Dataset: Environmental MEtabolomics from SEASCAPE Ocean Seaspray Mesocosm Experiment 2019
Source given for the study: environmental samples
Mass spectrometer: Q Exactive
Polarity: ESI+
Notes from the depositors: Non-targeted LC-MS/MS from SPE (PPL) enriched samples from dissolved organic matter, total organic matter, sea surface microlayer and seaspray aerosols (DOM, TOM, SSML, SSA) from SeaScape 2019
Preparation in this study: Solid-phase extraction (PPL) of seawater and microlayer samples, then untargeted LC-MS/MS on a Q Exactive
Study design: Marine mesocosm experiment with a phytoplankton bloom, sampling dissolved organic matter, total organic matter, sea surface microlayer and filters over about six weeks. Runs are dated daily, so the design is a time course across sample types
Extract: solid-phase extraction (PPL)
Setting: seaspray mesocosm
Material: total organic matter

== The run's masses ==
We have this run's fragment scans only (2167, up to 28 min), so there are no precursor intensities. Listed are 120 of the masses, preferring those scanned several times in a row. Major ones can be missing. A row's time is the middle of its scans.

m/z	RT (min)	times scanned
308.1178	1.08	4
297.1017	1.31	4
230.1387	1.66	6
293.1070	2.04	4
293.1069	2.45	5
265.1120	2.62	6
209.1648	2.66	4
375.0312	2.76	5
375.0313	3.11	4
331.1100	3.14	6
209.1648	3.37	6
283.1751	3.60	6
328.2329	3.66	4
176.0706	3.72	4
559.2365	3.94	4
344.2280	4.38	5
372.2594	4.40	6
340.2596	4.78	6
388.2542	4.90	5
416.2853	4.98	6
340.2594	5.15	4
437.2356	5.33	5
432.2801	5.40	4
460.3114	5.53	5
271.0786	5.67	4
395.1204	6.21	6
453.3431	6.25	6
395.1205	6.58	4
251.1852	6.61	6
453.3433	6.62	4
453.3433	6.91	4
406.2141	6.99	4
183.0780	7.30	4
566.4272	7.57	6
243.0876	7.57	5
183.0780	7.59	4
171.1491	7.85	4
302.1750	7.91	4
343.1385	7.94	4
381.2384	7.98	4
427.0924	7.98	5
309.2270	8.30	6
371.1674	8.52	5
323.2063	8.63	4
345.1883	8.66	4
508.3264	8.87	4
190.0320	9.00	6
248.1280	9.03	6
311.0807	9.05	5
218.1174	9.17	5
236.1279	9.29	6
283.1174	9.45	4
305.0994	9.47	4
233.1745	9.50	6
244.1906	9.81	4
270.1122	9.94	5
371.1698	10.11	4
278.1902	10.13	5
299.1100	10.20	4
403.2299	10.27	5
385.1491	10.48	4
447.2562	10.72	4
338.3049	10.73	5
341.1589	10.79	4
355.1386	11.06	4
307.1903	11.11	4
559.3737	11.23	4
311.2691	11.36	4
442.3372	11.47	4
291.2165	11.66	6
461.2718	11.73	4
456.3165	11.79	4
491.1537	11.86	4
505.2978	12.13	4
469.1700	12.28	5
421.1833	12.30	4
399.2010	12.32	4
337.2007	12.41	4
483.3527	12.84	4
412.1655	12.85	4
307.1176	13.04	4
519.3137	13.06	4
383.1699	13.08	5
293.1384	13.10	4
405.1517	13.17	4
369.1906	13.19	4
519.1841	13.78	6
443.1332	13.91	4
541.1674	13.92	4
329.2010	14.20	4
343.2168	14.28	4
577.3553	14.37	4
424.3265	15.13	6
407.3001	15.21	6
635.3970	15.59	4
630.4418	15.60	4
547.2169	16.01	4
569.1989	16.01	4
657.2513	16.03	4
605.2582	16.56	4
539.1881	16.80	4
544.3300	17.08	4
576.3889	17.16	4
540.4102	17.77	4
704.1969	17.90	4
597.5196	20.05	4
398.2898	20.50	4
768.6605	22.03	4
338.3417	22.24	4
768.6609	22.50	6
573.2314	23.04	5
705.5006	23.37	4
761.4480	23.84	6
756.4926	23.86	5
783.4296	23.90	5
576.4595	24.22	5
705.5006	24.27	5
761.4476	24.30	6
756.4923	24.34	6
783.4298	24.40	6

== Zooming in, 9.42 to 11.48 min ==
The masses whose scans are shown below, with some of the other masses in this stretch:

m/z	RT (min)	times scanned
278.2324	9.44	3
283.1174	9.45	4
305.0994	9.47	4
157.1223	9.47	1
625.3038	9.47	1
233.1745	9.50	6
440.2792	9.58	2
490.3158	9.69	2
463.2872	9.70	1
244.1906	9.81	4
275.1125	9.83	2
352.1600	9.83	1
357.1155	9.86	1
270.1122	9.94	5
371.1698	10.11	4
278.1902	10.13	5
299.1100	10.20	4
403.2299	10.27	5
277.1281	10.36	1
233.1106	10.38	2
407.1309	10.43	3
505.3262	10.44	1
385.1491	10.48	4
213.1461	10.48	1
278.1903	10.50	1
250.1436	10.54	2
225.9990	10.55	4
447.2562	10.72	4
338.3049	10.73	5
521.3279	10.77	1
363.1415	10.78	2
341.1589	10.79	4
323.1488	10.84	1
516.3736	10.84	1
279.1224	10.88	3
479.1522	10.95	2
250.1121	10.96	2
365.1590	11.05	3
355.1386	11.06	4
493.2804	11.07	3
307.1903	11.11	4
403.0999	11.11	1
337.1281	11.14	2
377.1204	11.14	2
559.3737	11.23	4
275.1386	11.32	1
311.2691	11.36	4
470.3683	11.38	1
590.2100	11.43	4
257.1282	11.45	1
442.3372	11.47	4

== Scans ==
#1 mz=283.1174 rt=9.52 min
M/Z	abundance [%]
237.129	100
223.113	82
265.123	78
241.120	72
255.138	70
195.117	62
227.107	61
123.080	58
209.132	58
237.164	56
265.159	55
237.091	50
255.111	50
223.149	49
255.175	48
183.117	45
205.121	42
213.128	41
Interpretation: Ion formula probably C14H19O6+. A better scan would help confirm this.

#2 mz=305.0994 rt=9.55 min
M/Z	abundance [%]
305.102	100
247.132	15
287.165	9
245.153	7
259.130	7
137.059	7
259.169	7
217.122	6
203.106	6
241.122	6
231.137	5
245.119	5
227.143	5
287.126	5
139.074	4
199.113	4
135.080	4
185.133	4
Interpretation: By mass alone: 135.080 C9H11O+. Formula: undetermined. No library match.

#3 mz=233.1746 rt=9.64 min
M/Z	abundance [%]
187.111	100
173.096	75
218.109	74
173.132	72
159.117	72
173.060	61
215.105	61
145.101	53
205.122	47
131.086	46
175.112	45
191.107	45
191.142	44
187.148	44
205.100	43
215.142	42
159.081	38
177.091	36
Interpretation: Formula: undetermined. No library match.

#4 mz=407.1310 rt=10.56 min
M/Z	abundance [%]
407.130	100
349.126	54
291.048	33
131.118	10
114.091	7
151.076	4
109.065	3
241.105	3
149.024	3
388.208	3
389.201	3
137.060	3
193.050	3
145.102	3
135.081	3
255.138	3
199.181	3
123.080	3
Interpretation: Ion formula probably C18H24NaO9+.
Fragment ions: 109.065 = C7H9O+ | 123.080 = C8H11O+ | 135.081 = C9H11O+ | 137.060 = C8H9O2+ | 145.102 = C11H13+ | 149.024 = C8H5O3+ | 151.076 = C9H11O2+ | 193.050 = C10H9O4+ | 255.138 = C17H19O2+ | 291.048 = C12H12NaO7+ | 349.126 = C16H22NaO7+ | 407.130 = C18H24NaO9+ (precursor)

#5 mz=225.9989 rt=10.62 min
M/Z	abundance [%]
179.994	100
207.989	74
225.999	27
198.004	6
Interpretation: [M+H]+ of C9H7NO2S2, probably 2-(1,3-benzothiazol-2-ylsulfanyl)acetic acid, O=C(O)CSc1nc2ccccc2s1. Likely class: Benzothiazoles.
Chance of each structure for C9H7NO2S2 [M+H]+: 2-(1,3-benzothiazol-2-ylsulfanyl)acetic acid, O=C(O)CSc1nc2ccccc2s1 79% | none of these 21%
Fragment ions: 179.994 = C8H6NS2+ | 198.004 = C8H8NOS2+ | 207.989 = C9H6NOS2+ | 225.999 = C9H8NO2S2+ (precursor)

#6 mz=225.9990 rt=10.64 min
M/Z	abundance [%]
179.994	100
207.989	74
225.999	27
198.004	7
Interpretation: [M+H]+ of C9H7NO2S2, probably 2-(1,3-benzothiazol-2-ylsulfanyl)acetic acid, O=C(O)CSc1nc2ccccc2s1. Likely class: Benzothiazoles.
Chance of each structure for C9H7NO2S2 [M+H]+: 2-(1,3-benzothiazol-2-ylsulfanyl)acetic acid, O=C(O)CSc1nc2ccccc2s1 79% | none of these 21%
Fragment ions: 179.994 = C8H6NS2+ | 198.004 = C8H8NOS2+ | 207.989 = C9H6NOS2+ | 225.999 = C9H8NO2S2+ (precursor)

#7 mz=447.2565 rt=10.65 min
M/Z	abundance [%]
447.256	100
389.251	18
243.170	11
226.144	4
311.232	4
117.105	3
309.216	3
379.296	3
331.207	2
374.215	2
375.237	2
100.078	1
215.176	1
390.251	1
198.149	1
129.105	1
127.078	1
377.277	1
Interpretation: C20H40NaO9+; most likely C20H40O9 as [M+Na]+. No structure assigned.

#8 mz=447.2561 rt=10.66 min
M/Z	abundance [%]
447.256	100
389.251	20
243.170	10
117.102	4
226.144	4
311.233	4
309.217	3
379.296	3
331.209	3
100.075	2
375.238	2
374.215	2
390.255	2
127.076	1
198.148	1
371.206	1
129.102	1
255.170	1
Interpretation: C20H40NaO9+; most likely C20H40O9 as [M+Na]+. No structure assigned.

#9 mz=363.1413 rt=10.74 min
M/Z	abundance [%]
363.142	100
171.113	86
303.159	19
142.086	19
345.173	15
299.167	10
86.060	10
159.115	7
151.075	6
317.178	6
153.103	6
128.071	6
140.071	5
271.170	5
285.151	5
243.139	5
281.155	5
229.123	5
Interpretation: Ion formula probably C17H24NaO7+. A better scan would help confirm this.

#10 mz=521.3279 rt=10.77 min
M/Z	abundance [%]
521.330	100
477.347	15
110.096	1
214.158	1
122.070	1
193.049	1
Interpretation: Ion formula probably C24H50NaO10+. Another ion of the same compound would help confirm this.

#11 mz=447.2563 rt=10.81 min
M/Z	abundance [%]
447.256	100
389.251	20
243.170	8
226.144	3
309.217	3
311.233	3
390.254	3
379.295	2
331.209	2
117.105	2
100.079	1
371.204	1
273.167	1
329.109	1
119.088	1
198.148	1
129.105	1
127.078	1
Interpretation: C20H40NaO9+; most likely C20H40O9 as [M+Na]+. No structure assigned.

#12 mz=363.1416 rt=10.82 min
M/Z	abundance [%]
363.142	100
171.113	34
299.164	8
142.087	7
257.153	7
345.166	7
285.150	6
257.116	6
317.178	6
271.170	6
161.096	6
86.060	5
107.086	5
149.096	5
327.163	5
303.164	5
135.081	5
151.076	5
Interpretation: Ion formula probably C17H24NaO7+. A better scan would help confirm this.

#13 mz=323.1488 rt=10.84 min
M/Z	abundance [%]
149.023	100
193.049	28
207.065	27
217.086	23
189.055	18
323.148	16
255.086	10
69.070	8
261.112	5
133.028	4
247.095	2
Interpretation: C17H23O6+; most likely C17H22O6 as [M+H]+. No structure assigned. Likely class: Benzene and substituted derivatives.
Fragment ions: 69.070 = C5H9+ | 149.023 = C8H5O3+ | 189.055 = C11H9O3+ | 193.049 = C10H9O4+ | 207.065 = C11H11O4+ | 217.086 = C13H13O3+ | 255.086 = C12H15O6+ | 261.112 = C15H17O4+ | 323.148 = C17H23O6+ (precursor)

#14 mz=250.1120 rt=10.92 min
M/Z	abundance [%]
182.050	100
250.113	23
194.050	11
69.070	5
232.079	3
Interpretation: [M+H]+ of C11H15N5S, probably N-(3-methylbut-2-enyl)-2-methylsulfanyl-7H-purin-6-amine, CSc1nc(NCC=C(C)C)c2[nH]cnc2n1. Likely class: Imidazopyrimidines.
Chance of each structure for C11H15N5S [M+H]+: N-(3-methylbut-2-enyl)-2-methylsulfanyl-7H-purin-6-amine, CSc1nc(NCC=C(C)C)c2[nH]cnc2n1 75% | none of these 25%
Fragment ions: 69.070 = C5H9+ | 182.050 = C6H8N5S+ | 194.050 = C7H8N5S+ | 250.113 = C11H16N5S+ (precursor)

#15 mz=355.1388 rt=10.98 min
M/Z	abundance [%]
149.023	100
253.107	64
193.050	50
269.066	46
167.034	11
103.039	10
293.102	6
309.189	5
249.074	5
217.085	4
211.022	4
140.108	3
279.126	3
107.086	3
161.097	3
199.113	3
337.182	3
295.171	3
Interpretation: C17H23O8+; most likely C17H22O8 as [M+H]+. No structure assigned. Likely class: Benzene and substituted derivatives.
Fragment ions: 103.039 = C4H7O3+ | 149.023 = C8H5O3+ | 167.034 = C8H7O4+ | 193.050 = C10H9O4+ | 217.085 = C13H13O3+ | 253.107 = C13H17O5+ | 269.066 = C12H13O7+ | 293.102 = C15H17O6+

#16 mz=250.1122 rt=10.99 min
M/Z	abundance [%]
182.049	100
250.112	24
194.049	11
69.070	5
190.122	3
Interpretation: [M+H]+ of C11H15N5S, probably N-(3-methylbut-2-enyl)-2-methylsulfanyl-7H-purin-6-amine, CSc1nc(NCC=C(C)C)c2[nH]cnc2n1. Likely class: Imidazopyrimidines.
Chance of each structure for C11H15N5S [M+H]+: N-(3-methylbut-2-enyl)-2-methylsulfanyl-7H-purin-6-amine, CSc1nc(NCC=C(C)C)c2[nH]cnc2n1 75% | none of these 25%
Fragment ions: 69.070 = C5H9+ | 182.049 = C6H8N5S+ | 194.049 = C7H8N5S+ | 250.112 = C11H16N5S+ (precursor)

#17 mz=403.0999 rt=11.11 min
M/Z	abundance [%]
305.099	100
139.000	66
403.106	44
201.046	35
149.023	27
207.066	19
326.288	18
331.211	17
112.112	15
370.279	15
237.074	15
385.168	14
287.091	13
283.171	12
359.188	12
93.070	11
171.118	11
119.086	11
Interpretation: Ion formula probably C18H20NaO9+.
Fragment ions: 93.070 = C7H9+ | 119.086 = C9H11+ | 139.000 = C4H4NaO4+ | 149.023 = C8H5O3+ | 171.118 = C13H15+ | 207.066 = C11H11O4+ | 287.091 = C16H15O5+ | 305.099 = C14H18NaO6+

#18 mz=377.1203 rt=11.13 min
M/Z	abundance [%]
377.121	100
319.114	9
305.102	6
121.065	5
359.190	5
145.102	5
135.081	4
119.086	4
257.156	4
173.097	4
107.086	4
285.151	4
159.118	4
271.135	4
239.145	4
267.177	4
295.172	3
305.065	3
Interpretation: Appears at about the same time as scan 15, and together they fit one molecule, C17H22O8, as [M+H]+ there and [M+Na]+ here. That would make the ion C17H22NaO8+.

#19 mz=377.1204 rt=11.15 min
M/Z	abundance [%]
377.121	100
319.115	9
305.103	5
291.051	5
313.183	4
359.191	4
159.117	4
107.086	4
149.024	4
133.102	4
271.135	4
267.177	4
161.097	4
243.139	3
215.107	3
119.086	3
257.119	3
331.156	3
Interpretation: Appears at about the same time as scan 15, and the two masses fit one molecule, C17H22O8, as [M+H]+ there and [M+Na]+ here. The ion is then C17H22NaO8+.
Fragment ions: 107.086 = C8H11+ | 119.086 = C9H11+ | 133.102 = C10H13+ | 149.024 = C8H5O3+ | 159.117 = C12H15+ | 161.097 = C11H13O+ | 215.107 = C14H15O2+ | 305.103 = C16H17O6+ | 319.115 = C15H20NaO6+ | 377.121 = C17H22NaO8+ (precursor)

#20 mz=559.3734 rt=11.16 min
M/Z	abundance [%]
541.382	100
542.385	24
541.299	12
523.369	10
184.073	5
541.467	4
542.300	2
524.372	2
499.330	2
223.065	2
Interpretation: Ion formula probably C32H51N2O6+. A better scan would help confirm this.

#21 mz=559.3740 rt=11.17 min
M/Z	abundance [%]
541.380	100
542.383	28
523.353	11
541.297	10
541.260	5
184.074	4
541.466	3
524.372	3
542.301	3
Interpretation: Ion formula probably C32H51N2O6+. A better scan would help confirm this.

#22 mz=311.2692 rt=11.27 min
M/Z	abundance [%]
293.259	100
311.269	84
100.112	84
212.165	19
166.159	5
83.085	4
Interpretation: [M+H]+ of C18H34N2O2; best candidate, uncertain: 1,8-diazacycloicosane-9,20-dione, O=C1CCCCCCCCCCC(=O)NCCCCCCN1.
Chance of each structure for C18H34N2O2 [M+H]+: 1,8-diazacycloicosane-9,20-dione, O=C1CCCCCCCCCCC(=O)NCCCCCCN1 52% | none of these 48%
Fragment ions: 83.085 = C6H11+ | 100.112 = C6H14N+ | 166.159 = C11H20N+ | 212.165 = C12H22NO2+ | 293.259 = C18H33N2O+ | 311.269 = C18H35N2O2+ (precursor)

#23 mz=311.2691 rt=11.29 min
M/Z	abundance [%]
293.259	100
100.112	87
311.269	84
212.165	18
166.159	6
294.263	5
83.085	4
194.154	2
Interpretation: [M+H]+ of C18H34N2O2; best candidate, uncertain: 1,8-diazacycloicosane-9,20-dione, O=C1CCCCCCCCCCC(=O)NCCCCCCN1.
Chance of each structure for C18H34N2O2 [M+H]+: 1,8-diazacycloicosane-9,20-dione, O=C1CCCCCCCCCCC(=O)NCCCCCCN1 52% | none of these 48%
Fragment ions: 83.085 = C6H11+ | 100.112 = C6H14N+ | 166.159 = C11H20N+ | 212.165 = C12H22NO2+ | 293.259 = C18H33N2O+ | 311.269 = C18H35N2O2+ (precursor)

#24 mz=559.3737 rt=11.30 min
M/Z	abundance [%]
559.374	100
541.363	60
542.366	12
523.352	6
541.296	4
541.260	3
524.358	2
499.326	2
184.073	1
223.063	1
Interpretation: Ion formula probably C32H51N2O6+.
Chance of each structure for C32H50N2O6 [M+H]+: CC1CC(C)CC(C)C(O)C(C#N)=CC=CCC(C2CCCC2C(=O)N2CCOCC2)OC(=O)CC(O)C(C)C1 12% | CC1(C)CC(C(CC(=O)O)NC(=O)CON=C2C=C3CCC4C(CCC5(C)C4CCC5(C)O)C3(C)CC2)CCO1 4% | none of these 84%
Fragment ions: 523.352 = C32H47N2O4+ | 541.363 = C32H49N2O5+ | 559.374 = C32H51N2O6+ (precursor)

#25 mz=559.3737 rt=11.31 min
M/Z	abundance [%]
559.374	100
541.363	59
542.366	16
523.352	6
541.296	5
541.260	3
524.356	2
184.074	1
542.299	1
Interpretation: Ion formula probably C32H51N2O6+.
Chance of each structure for C32H50N2O6 [M+H]+: CC1CC(C)CC(C)C(O)C(C#N)=CC=CCC(C2CCCC2C(=O)N2CCOCC2)OC(=O)CC(O)C(C)C1 12% | CC1(C)CC(C(CC(=O)O)NC(=O)CON=C2C=C3CCC4C(CCC5(C)C4CCC5(C)O)C3(C)CC2)CCO1 4% | none of these 84%
Fragment ions: 523.352 = C32H47N2O4+ | 541.363 = C32H49N2O5+ | 559.374 = C32H51N2O6+ (precursor)

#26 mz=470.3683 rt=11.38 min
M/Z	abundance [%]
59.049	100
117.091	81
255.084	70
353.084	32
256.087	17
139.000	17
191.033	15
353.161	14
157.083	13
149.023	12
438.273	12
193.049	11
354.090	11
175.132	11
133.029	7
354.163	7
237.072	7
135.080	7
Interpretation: C23H52NO8+; most likely C23H48O8 as [M+NH4]+. No structure assigned.

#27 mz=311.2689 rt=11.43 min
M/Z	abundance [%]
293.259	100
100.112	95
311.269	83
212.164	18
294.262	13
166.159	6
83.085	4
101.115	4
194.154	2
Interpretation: [M+H]+ of C18H34N2O2; best candidate, uncertain: 1,8-diazacycloicosane-9,20-dione, O=C1CCCCCCCCCCC(=O)NCCCCCCN1.
Chance of each structure for C18H34N2O2 [M+H]+: 1,8-diazacycloicosane-9,20-dione, O=C1CCCCCCCCCCC(=O)NCCCCCCN1 52% | none of these 48%
Fragment ions: 83.085 = C6H11+ | 100.112 = C6H14N+ | 166.159 = C11H20N+ | 212.164 = C12H22NO2+ | 293.259 = C18H33N2O+ | 311.269 = C18H35N2O2+ (precursor)

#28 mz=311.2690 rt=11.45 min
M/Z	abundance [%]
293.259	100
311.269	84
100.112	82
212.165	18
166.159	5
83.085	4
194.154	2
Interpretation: [M+H]+ of C18H34N2O2; best candidate, uncertain: 1,8-diazacycloicosane-9,20-dione, O=C1CCCCCCCCCCC(=O)NCCCCCCN1.
Chance of each structure for C18H34N2O2 [M+H]+: 1,8-diazacycloicosane-9,20-dione, O=C1CCCCCCCCCCC(=O)NCCCCCCN1 52% | none of these 48%
Fragment ions: 83.085 = C6H11+ | 100.112 = C6H14N+ | 166.159 = C11H20N+ | 212.165 = C12H22NO2+ | 293.259 = C18H33N2O+ | 311.269 = C18H35N2O2+ (precursor)

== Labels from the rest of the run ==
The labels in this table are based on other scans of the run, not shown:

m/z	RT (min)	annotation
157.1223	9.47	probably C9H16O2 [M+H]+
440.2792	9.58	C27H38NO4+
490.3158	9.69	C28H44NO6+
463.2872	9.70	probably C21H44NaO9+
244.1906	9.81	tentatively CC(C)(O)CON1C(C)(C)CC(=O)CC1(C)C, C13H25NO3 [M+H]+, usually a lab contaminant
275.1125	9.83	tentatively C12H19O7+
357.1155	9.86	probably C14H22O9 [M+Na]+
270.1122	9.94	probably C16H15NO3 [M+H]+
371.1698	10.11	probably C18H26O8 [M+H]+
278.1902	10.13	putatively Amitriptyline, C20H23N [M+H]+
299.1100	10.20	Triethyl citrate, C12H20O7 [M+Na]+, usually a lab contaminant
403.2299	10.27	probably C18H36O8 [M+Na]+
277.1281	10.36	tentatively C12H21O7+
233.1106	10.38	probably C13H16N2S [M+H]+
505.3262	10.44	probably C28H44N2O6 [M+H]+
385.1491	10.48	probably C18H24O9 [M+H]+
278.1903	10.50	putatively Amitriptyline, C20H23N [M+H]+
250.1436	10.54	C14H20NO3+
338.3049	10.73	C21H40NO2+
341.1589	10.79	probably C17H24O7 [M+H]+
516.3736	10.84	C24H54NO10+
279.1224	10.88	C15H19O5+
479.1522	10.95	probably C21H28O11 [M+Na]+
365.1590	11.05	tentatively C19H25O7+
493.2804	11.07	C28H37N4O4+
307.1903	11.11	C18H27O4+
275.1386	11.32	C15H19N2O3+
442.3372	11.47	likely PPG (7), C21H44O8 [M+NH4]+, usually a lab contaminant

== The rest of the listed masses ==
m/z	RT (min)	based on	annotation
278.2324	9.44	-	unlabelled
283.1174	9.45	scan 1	tentatively C14H19O6+
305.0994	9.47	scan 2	unlabelled
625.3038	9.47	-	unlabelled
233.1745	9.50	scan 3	unlabelled
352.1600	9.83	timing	probably [M+NH4]+ of the molecule that gives 357.1155 (C14H22O9)
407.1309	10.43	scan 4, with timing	probably [M+Na]+ of the molecule that gives 385.1491 (C18H24O9)
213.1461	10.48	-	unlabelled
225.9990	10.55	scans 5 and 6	likely 2-(1,3-benzothiazol-2-ylsulfanyl)acetic acid, C9H7NO2S2 [M+H]+, usually a lab contaminant
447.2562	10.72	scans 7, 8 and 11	probably C20H40O9 [M+Na]+
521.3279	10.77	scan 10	tentatively C24H50NaO10+
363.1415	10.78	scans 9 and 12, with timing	probably [M+Na]+ of the molecule that gives 341.1589 (C17H24O7)
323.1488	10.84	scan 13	probably C17H22O6 [M+H]+
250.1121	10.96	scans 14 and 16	likely N-(3-methylbut-2-enyl)-2-methylsulfanyl-7H-purin-6-amine, C11H15N5S [M+H]+
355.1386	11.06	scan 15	probably C17H22O8 [M+H]+
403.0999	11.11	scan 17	tentatively C18H20NaO9+
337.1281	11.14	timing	probably [M+H-H2O]+ of the molecule that gives 355.1386 (C17H22O8)
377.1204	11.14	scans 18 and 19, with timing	probably [M+Na]+ of the molecule that gives 355.1386 (C17H22O8)
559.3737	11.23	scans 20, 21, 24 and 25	tentatively C32H51N2O6+
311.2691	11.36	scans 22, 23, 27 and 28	tentatively 1,8-diazacycloicosane-9,20-dione, C18H34N2O2 [M+H]+, usually a lab contaminant
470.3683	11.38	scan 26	probably C23H48O8 [M+NH4]+
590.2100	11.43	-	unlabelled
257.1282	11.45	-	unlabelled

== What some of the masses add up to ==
- At 9.86 min, 2 masses probably come from one molecule, C14H22O9: 357.1155 [M+Na]+ and 352.1600 [M+NH4]+.
- At 10.48 min, 2 masses probably come from one molecule, C18H24O9: 385.1491 [M+H]+ and 407.1309 [M+Na]+.
- At 10.79 min, 2 masses probably come from one molecule, C17H24O7: 341.1589 [M+H]+ and 363.1415 [M+Na]+.
- At 11.06 min, 3 masses probably come from one molecule, C17H22O8: 355.1386 [M+H]+, 377.1204 [M+Na]+ and 337.1281 [M+H-H2O]+.